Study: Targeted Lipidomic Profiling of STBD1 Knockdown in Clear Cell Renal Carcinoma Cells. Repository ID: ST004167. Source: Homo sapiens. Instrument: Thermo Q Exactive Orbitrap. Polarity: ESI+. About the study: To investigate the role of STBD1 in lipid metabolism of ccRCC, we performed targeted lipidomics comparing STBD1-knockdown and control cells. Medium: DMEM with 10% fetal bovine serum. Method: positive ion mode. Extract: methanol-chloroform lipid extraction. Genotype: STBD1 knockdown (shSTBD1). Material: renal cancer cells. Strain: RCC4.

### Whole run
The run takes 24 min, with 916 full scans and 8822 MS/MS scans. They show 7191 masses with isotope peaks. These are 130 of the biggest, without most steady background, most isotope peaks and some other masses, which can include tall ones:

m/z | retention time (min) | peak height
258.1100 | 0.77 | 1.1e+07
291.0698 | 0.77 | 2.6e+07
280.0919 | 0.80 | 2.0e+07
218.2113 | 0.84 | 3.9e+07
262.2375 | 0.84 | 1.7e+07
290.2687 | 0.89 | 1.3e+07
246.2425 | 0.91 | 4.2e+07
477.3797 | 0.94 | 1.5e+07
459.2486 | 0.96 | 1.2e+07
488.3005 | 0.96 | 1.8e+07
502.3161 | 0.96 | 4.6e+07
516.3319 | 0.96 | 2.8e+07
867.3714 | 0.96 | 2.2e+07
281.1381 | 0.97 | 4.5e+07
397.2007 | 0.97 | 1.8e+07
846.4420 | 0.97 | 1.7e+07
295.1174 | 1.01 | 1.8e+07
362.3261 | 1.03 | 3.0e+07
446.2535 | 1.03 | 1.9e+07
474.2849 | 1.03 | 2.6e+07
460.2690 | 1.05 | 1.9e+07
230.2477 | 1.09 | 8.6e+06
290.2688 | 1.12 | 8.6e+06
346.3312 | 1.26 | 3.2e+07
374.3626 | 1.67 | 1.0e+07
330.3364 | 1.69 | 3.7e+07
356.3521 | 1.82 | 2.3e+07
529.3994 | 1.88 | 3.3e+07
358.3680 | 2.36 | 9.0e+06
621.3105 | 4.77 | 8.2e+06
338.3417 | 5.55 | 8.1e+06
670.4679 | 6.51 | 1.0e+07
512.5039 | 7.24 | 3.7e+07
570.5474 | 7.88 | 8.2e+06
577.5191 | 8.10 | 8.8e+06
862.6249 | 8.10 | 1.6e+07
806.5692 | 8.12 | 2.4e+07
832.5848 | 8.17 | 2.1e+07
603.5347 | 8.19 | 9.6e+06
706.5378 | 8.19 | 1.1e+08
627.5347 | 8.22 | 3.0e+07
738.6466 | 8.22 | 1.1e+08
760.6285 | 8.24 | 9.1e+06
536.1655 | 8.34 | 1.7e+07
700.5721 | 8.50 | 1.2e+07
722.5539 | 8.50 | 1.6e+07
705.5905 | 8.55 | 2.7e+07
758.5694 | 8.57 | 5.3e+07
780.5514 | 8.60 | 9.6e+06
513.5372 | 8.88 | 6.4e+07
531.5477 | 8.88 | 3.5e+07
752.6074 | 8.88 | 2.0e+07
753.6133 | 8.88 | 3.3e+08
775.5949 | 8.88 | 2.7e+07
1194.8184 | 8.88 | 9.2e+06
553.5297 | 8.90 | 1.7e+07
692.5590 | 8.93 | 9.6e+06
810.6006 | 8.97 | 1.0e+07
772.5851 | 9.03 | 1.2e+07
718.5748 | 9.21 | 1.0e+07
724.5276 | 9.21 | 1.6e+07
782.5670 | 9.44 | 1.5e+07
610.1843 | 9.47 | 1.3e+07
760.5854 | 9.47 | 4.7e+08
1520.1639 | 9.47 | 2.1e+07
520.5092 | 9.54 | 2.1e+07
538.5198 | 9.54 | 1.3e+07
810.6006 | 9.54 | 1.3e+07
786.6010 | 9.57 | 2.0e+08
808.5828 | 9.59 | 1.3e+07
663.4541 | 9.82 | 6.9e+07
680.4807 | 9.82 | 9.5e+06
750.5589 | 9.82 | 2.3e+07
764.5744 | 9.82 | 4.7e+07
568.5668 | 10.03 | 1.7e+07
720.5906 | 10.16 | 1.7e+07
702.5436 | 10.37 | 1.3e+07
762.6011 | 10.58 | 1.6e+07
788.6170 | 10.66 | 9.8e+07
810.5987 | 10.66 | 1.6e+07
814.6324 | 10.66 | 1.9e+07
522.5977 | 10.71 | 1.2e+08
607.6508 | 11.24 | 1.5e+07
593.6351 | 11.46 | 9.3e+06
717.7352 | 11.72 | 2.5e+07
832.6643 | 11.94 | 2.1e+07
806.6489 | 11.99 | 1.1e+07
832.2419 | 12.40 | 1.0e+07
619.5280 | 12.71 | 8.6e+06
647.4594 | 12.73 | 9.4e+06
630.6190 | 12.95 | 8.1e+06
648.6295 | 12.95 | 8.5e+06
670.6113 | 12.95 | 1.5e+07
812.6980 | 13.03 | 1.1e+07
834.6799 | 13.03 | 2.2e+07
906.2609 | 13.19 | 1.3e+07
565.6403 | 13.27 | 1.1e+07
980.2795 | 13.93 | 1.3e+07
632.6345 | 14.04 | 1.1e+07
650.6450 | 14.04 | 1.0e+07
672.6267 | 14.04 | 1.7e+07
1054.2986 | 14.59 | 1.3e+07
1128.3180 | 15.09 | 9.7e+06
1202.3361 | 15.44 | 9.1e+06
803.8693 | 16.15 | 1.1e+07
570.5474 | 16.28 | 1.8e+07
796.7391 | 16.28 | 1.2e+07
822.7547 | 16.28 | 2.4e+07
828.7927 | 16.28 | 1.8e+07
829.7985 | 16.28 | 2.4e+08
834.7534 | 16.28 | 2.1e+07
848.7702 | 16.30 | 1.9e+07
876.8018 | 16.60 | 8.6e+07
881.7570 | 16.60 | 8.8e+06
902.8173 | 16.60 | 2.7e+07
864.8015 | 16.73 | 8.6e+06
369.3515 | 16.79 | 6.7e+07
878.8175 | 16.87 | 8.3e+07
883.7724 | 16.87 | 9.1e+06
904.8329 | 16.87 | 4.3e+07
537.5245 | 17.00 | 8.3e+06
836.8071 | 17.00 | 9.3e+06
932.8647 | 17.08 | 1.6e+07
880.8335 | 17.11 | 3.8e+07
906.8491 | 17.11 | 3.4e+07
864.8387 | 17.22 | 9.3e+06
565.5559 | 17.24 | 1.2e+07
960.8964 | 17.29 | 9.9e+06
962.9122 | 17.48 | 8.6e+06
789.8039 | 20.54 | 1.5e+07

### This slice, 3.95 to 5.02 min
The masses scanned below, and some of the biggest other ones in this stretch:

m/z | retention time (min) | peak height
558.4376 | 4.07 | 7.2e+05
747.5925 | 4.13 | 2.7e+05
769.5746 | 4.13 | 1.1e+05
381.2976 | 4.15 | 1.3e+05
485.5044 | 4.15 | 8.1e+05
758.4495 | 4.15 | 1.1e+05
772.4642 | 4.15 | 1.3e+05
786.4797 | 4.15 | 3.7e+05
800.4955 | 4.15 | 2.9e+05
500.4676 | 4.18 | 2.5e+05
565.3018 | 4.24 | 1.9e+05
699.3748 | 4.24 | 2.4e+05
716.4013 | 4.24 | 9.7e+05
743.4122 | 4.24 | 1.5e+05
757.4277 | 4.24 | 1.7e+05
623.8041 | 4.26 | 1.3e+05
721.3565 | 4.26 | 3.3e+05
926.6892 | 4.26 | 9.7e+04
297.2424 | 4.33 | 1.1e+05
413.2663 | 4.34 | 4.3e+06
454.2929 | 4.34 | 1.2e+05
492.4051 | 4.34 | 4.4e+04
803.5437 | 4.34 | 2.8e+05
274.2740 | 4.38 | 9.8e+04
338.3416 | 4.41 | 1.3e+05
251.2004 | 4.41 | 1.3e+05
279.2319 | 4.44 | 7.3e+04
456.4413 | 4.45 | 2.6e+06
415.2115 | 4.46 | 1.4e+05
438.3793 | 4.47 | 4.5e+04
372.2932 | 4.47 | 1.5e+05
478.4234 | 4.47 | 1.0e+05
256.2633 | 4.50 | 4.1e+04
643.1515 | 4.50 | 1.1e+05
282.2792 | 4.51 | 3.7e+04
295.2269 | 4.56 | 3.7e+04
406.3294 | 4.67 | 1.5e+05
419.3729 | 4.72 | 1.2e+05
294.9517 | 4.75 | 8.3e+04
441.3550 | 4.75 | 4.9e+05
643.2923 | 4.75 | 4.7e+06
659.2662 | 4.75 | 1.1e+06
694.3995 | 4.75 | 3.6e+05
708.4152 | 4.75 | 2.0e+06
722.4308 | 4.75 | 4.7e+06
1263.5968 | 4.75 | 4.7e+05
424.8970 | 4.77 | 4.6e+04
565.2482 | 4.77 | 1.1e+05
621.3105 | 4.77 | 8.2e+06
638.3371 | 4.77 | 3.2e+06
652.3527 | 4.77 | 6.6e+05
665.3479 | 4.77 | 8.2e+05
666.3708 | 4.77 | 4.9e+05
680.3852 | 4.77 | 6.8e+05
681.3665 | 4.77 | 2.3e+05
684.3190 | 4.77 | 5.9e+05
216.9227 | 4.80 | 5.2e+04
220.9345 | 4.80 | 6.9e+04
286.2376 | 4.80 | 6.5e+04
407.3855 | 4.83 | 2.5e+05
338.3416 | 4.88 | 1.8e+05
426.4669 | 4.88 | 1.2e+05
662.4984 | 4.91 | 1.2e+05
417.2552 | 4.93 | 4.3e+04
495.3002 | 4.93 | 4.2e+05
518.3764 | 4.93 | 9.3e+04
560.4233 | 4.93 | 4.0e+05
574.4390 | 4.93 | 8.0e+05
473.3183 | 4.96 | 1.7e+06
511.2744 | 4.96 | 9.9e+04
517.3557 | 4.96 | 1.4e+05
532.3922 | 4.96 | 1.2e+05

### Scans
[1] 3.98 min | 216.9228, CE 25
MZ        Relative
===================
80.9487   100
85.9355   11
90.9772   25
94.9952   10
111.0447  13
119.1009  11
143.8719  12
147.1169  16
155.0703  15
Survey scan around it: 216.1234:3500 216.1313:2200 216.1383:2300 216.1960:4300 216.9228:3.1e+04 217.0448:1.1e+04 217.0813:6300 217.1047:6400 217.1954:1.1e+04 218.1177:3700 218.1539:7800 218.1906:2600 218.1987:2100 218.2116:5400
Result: Likely salt cluster ion: C2H2O4ClNa4+. The spectrum may be mixed.

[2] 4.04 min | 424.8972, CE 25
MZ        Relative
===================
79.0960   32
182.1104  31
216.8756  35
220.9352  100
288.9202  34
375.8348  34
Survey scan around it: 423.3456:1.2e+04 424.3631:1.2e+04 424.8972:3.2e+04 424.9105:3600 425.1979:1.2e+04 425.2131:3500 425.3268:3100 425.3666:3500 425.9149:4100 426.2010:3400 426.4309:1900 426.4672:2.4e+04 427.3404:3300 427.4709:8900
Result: Reads as inorganic or metal-containing ion.

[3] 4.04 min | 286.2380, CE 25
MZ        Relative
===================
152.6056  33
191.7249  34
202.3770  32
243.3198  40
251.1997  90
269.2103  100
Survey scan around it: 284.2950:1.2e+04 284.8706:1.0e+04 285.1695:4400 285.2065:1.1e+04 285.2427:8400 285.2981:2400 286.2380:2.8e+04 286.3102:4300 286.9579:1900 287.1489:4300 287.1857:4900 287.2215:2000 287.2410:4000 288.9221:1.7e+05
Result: Composition C16H32NO3+; not identified further. A better scan would help confirm this.

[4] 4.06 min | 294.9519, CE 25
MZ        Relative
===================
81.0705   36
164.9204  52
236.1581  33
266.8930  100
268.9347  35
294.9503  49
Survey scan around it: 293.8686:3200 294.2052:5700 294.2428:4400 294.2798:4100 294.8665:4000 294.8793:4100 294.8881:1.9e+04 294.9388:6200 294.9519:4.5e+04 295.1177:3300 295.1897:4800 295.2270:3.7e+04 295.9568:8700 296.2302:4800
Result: Reads as inorganic or metal-containing ion. The spectrum may be mixed.

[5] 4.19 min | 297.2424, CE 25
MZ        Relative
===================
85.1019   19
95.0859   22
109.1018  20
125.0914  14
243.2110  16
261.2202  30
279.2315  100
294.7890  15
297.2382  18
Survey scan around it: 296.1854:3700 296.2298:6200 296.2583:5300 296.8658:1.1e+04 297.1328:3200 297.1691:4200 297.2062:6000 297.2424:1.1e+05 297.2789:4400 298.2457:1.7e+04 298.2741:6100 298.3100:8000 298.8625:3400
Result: Composition C18H33O3+; not identified further. A better scan would help confirm this.

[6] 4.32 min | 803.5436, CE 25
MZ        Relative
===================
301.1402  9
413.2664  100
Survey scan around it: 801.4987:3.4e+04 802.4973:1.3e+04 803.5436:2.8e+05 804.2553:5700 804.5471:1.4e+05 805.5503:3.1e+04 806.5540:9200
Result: Tentative composition C48H76NaO8+.

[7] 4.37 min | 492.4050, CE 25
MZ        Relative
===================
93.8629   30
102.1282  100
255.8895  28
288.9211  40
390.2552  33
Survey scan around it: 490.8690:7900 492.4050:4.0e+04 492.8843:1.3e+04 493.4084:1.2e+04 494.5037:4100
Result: Tentative composition C30H54NO4+. Some main peaks are unassigned, so the spectrum may be mixed.

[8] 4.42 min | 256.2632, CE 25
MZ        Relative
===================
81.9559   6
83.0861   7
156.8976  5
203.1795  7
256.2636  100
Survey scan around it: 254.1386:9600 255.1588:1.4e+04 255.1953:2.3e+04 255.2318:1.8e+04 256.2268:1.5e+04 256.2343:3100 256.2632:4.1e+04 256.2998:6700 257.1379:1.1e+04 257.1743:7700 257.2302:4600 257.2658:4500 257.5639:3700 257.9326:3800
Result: Tentative composition C16H34NO+. A better scan would help confirm this.

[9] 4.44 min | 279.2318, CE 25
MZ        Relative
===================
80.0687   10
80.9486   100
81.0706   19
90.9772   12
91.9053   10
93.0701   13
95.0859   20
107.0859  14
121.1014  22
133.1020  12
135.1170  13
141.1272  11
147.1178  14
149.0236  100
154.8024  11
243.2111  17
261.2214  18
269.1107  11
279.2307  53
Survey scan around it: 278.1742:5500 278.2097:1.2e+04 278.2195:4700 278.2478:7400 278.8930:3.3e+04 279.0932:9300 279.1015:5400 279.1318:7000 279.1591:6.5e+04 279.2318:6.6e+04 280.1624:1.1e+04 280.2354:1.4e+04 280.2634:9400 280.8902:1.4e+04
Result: Small ions: 147.1178 C11H15+, 135.1170 C10H15+, 133.1020 C10H13+, 121.1014 C9H13+, 107.0859 C8H11+, 95.0859 C7H11+, 93.0701 C7H9+, 81.0706 C6H9+. No confident formula. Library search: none. The spectrum may be mixed.

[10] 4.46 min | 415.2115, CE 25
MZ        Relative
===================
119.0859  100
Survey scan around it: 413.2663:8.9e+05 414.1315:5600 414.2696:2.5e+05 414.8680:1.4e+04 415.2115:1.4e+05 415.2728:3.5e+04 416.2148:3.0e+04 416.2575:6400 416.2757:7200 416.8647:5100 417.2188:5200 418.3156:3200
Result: Tentative composition C24H31O6+.
Fragment ions: m/z 119.0859 C9H11+

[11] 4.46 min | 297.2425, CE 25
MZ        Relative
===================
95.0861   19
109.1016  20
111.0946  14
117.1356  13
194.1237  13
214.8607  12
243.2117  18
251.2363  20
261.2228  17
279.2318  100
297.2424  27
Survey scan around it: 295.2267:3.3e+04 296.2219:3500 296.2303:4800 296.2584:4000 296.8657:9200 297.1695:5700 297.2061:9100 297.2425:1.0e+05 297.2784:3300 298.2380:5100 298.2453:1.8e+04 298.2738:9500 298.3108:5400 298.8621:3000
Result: Composition C18H33O3+; not identified further. A better scan would help confirm this.

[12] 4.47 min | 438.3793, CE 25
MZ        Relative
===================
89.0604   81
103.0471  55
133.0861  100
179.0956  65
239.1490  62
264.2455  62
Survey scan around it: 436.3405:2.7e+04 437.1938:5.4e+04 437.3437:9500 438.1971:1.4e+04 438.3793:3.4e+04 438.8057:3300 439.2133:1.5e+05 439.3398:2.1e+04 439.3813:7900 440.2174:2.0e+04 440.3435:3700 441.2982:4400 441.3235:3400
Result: Tentative composition C23H52NO6+. A better scan would help confirm this.

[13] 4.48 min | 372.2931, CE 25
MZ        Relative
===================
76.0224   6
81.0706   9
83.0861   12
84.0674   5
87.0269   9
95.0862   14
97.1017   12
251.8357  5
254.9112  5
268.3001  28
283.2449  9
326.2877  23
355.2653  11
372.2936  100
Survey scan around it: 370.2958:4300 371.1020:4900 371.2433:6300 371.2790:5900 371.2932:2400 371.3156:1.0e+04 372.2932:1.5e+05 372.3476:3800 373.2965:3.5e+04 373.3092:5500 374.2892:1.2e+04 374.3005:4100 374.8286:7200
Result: Ion C21H42NO2S+, likely [M+H]+ of C21H41NO2S; structure open.

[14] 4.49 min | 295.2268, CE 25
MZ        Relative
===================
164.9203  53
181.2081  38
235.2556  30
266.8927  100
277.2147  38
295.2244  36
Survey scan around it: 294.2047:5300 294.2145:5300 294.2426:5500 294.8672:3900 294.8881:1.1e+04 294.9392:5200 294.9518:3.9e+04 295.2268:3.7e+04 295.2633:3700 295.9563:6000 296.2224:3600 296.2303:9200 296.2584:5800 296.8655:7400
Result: Tentative composition C18H31O3+. A better scan would help confirm this. Some main peaks are unassigned, so the spectrum may be mixed. The spectrum may be mixed.

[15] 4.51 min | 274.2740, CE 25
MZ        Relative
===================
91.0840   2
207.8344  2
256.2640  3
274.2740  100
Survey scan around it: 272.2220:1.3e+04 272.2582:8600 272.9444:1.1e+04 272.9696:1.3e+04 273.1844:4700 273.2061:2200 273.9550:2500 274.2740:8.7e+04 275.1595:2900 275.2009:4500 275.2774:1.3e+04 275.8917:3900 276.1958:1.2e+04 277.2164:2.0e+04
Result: Composition C16H36NO2+; not identified further.

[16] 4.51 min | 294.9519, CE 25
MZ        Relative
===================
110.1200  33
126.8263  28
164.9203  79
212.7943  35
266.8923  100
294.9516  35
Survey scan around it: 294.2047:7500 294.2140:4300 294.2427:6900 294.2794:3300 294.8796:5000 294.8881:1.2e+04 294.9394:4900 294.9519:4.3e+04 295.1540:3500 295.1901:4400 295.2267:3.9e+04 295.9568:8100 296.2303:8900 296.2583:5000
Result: Reads as inorganic or metal-containing ion. The spectrum may be mixed.

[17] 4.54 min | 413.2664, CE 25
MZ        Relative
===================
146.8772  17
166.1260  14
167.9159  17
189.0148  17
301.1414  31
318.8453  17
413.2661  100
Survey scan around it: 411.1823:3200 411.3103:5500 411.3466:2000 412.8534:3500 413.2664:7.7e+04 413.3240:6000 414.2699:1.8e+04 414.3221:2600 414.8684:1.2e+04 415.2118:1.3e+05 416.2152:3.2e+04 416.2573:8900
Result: [M+Na]+ of C24H38O4; a weak lead is Dioctyl Phthalate, CCCCCCCCOC(=O)c1ccccc1C(=O)OCCCCCCCC or something close to it.

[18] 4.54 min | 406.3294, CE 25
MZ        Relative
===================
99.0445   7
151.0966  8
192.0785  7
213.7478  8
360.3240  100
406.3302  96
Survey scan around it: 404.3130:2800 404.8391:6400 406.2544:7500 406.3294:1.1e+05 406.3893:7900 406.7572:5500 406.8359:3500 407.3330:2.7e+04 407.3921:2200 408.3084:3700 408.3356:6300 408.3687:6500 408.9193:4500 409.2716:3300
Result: Tentative composition C23H45NNaO3+.

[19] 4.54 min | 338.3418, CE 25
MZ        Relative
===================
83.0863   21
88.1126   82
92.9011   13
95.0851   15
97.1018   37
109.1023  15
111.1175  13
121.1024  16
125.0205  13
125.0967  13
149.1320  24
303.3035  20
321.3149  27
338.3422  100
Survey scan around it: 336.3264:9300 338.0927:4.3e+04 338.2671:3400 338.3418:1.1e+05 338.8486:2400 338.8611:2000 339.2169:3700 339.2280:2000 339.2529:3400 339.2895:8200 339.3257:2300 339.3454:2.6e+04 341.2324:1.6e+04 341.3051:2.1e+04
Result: Likely the lipid FA 22:1 amide (C22H43NO, [M+H]+).
Fragment ions: m/z 83.0863 C6H11+; m/z 88.1126 C5H14N+; m/z 95.0851 C7H11+; m/z 97.1018 C7H13+; m/z 109.1023 C8H13+; m/z 111.1175 C8H15+; m/z 121.1024 C9H13+; m/z 125.0967 C8H13O+; m/z 338.3422 C22H44NO+ (precursor)

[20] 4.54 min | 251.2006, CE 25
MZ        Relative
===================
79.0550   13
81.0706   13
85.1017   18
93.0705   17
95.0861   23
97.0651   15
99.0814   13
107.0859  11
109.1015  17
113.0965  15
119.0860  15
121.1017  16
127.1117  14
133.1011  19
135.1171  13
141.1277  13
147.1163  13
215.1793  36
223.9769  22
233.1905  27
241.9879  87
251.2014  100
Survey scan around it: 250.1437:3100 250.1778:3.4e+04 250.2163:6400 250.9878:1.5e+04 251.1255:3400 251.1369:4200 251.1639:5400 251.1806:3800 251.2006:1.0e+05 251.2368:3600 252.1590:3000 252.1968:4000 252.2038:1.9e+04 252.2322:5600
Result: Composition C16H27O2+; not identified further.
Fragment ions: m/z 79.0550 C6H7+; m/z 81.0706 C6H9+; m/z 85.1017 C6H13+; m/z 93.0705 C7H9+; m/z 95.0861 C7H11+; m/z 97.0651 C6H9O+; m/z 99.0814 C6H11O+; m/z 107.0859 C8H11+; m/z 109.1015 C8H13+; m/z 113.0965 C7H13O+; m/z 119.0860 C9H11+; m/z 121.1017 C9H13+; m/z 127.1117 C8H15O+; m/z 133.1011 C10H13+; m/z 135.1171 C10H15+; m/z 141.1277 C9H17O+; m/z 233.1905 C16H25O+ (H2O lost); m/z 251.2014 C16H27O2+ (precursor)

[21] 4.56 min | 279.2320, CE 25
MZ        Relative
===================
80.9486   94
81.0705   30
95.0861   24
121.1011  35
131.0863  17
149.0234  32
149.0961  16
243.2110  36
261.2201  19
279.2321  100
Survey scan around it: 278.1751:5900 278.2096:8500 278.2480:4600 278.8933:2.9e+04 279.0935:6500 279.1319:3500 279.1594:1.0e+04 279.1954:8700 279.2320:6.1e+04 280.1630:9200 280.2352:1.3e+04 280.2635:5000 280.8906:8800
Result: Composition C18H31O2+; not identified further. The spectrum may be mixed.

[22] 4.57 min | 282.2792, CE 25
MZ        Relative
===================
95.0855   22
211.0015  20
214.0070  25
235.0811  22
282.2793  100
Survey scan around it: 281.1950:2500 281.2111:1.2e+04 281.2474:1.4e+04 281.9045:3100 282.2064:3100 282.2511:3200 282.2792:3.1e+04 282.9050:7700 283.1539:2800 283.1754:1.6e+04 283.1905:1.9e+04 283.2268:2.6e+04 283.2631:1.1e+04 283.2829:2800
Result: Composition C18H36NO+; not identified further.

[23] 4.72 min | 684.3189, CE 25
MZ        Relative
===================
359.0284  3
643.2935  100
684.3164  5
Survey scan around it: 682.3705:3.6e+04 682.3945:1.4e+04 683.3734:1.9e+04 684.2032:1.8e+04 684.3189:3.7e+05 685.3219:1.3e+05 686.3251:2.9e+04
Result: Ranked ion formulas (unconfirmed): C28H50N3O16+ 0.55. The first would be C28H49N3O16 as [M+H]+. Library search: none.

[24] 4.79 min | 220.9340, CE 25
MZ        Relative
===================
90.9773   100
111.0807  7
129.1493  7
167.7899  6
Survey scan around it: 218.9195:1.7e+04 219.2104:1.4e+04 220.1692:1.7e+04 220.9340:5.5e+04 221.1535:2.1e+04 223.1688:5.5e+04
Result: Reads as inorganic or metal-containing ion.

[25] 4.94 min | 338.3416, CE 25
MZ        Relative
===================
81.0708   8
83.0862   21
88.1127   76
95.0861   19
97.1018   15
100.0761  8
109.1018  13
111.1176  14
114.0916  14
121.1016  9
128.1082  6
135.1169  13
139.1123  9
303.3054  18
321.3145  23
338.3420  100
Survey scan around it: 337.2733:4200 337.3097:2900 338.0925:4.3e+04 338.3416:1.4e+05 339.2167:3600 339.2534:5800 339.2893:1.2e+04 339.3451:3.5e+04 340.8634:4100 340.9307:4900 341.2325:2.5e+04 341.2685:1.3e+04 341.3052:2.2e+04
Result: Likely the lipid FA 22:1 amide (C22H43NO, [M+H]+).
Fragment ions: m/z 81.0708 C6H9+; m/z 83.0862 C6H11+; m/z 88.1127 C5H14N+; m/z 95.0861 C7H11+; m/z 97.1018 C7H13+; m/z 100.0761 C5H10NO+; m/z 109.1018 C8H13+; m/z 111.1176 C8H15+; m/z 114.0916 C6H12NO+; m/z 121.1016 C9H13+; m/z 128.1082 C7H14NO+; m/z 135.1169 C10H15+; m/z 139.1123 C9H15O+; m/z 303.3054 C22H39+ (H2O + NH3 lost); m/z 338.3420 C22H44NO+ (precursor)

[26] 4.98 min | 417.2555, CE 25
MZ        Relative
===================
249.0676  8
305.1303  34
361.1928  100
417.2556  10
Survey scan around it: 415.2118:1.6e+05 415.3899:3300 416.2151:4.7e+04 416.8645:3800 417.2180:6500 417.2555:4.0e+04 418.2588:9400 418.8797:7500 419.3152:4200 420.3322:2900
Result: Ion C25H38O3P+, likely [M+H]+ of C25H37O3P; structure open.

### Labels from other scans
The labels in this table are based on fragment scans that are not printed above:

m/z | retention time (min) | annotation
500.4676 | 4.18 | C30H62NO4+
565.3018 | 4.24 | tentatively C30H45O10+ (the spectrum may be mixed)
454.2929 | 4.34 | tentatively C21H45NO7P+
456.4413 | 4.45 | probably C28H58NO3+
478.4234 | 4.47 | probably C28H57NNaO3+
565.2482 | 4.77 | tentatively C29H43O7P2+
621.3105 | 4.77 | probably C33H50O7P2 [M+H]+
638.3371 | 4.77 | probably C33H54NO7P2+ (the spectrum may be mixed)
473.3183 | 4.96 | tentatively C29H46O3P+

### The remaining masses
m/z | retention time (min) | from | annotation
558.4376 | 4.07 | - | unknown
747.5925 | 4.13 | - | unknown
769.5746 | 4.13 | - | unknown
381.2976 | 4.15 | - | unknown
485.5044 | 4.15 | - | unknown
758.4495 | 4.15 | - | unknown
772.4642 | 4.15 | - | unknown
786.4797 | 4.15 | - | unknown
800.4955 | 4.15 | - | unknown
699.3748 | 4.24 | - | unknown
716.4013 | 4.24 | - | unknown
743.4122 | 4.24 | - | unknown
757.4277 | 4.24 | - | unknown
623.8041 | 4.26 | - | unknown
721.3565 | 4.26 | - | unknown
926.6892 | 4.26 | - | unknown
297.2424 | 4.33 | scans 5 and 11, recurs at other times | probably C18H33O3+ (perhaps background, or a peak's tail)
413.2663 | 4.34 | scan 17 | tentatively Dioctyl Phthalate or an isomer, C24H38O4 [M+Na]+, usually a lab contaminant
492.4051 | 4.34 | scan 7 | tentatively C30H54NO4+ (the spectrum may be mixed)
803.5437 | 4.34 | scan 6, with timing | probably [2M+Na]+ of the molecule that gives 413.2663 (tentatively Dioctyl Phthalate or an isomer), usually a lab contaminant
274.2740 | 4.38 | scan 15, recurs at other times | probably C16H36NO2+ (perhaps background, or a peak's tail)
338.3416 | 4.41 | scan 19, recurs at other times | likely FA 22:1 amide, C22H43NO [M+H]+, usually a lab contaminant (perhaps background, or a peak's tail)
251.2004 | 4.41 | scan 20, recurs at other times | C16H27O2+ (perhaps background, or a peak's tail)
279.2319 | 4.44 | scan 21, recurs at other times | probably C18H31O2+ (the spectrum may be mixed) (perhaps background, or a peak's tail)
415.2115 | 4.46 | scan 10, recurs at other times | tentatively C24H31O6+ (perhaps background, or a peak's tail)
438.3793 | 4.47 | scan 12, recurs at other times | tentatively C23H52NO6+ (perhaps background, or a peak's tail)
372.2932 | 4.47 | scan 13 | probably C21H41NO2S [M+H]+
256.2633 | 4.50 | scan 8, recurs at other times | tentatively C16H34NO+ (perhaps background, or a peak's tail)
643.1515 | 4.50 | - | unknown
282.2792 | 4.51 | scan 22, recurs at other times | probably C18H36NO+ (perhaps background, or a peak's tail)
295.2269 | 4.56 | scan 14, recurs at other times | tentatively C18H31O3+ (the spectrum may be mixed) (perhaps background, or a peak's tail)
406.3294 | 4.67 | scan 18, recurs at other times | tentatively C23H45NNaO3+ (perhaps background, or a peak's tail)
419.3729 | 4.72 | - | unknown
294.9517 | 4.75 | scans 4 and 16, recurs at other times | probably an inorganic or metal-containing ion (perhaps background, or a peak's tail)
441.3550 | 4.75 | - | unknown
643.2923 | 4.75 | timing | probably [M+Na]+ of the molecule that gives 621.3105 (C33H50O7P2)
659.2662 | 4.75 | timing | probably [M+K]+ of the molecule that gives 621.3105 (C33H50O7P2)
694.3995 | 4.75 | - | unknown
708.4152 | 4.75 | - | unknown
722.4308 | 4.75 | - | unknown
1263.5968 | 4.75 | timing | probably [2M+Na]+ of the molecule that gives 621.3105 (C33H50O7P2)
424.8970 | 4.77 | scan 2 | probably an inorganic or metal-containing ion
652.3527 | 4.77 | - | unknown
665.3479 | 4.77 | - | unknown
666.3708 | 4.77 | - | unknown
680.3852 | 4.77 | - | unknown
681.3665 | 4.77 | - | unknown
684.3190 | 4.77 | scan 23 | unknown
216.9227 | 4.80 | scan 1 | probably a salt cluster ion
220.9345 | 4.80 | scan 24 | probably an inorganic or metal-containing ion
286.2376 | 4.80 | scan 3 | probably C16H32NO3+
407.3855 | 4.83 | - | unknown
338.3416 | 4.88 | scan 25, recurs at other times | likely FA 22:1 amide, C22H43NO [M+H]+, usually a lab contaminant (perhaps background, or a peak's tail)
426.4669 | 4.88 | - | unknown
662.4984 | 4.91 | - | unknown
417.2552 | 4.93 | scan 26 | probably C25H37O3P [M+H]+
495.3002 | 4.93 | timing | probably [M+Na]+ of the molecule that gives 473.3183 (tentatively C29H45O3P)
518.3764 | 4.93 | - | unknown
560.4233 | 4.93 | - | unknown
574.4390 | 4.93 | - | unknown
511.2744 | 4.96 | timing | probably [M+K]+ of the molecule that gives 473.3183 (tentatively C29H45O3P)
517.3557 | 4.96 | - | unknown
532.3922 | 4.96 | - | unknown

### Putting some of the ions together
- At 4.34 min, 2 masses probably come from one molecule, tentatively Dioctyl Phthalate or an isomer (C24H38O4), usually a lab contaminant: 413.2663 [M+Na]+ and 803.5437 [2M+Na]+.
- At 4.77 min, 4 masses probably come from one molecule, C33H50O7P2: 621.3105 [M+H]+, 643.2923 [M+Na]+, 659.2662 [M+K]+ and 1263.5968 [2M+Na]+.
- At 4.96 min, 3 masses probably come from one molecule, C29H45O3P: 473.3183 [M+H]+, 495.3002 [M+Na]+ and 511.2744 [M+K]+.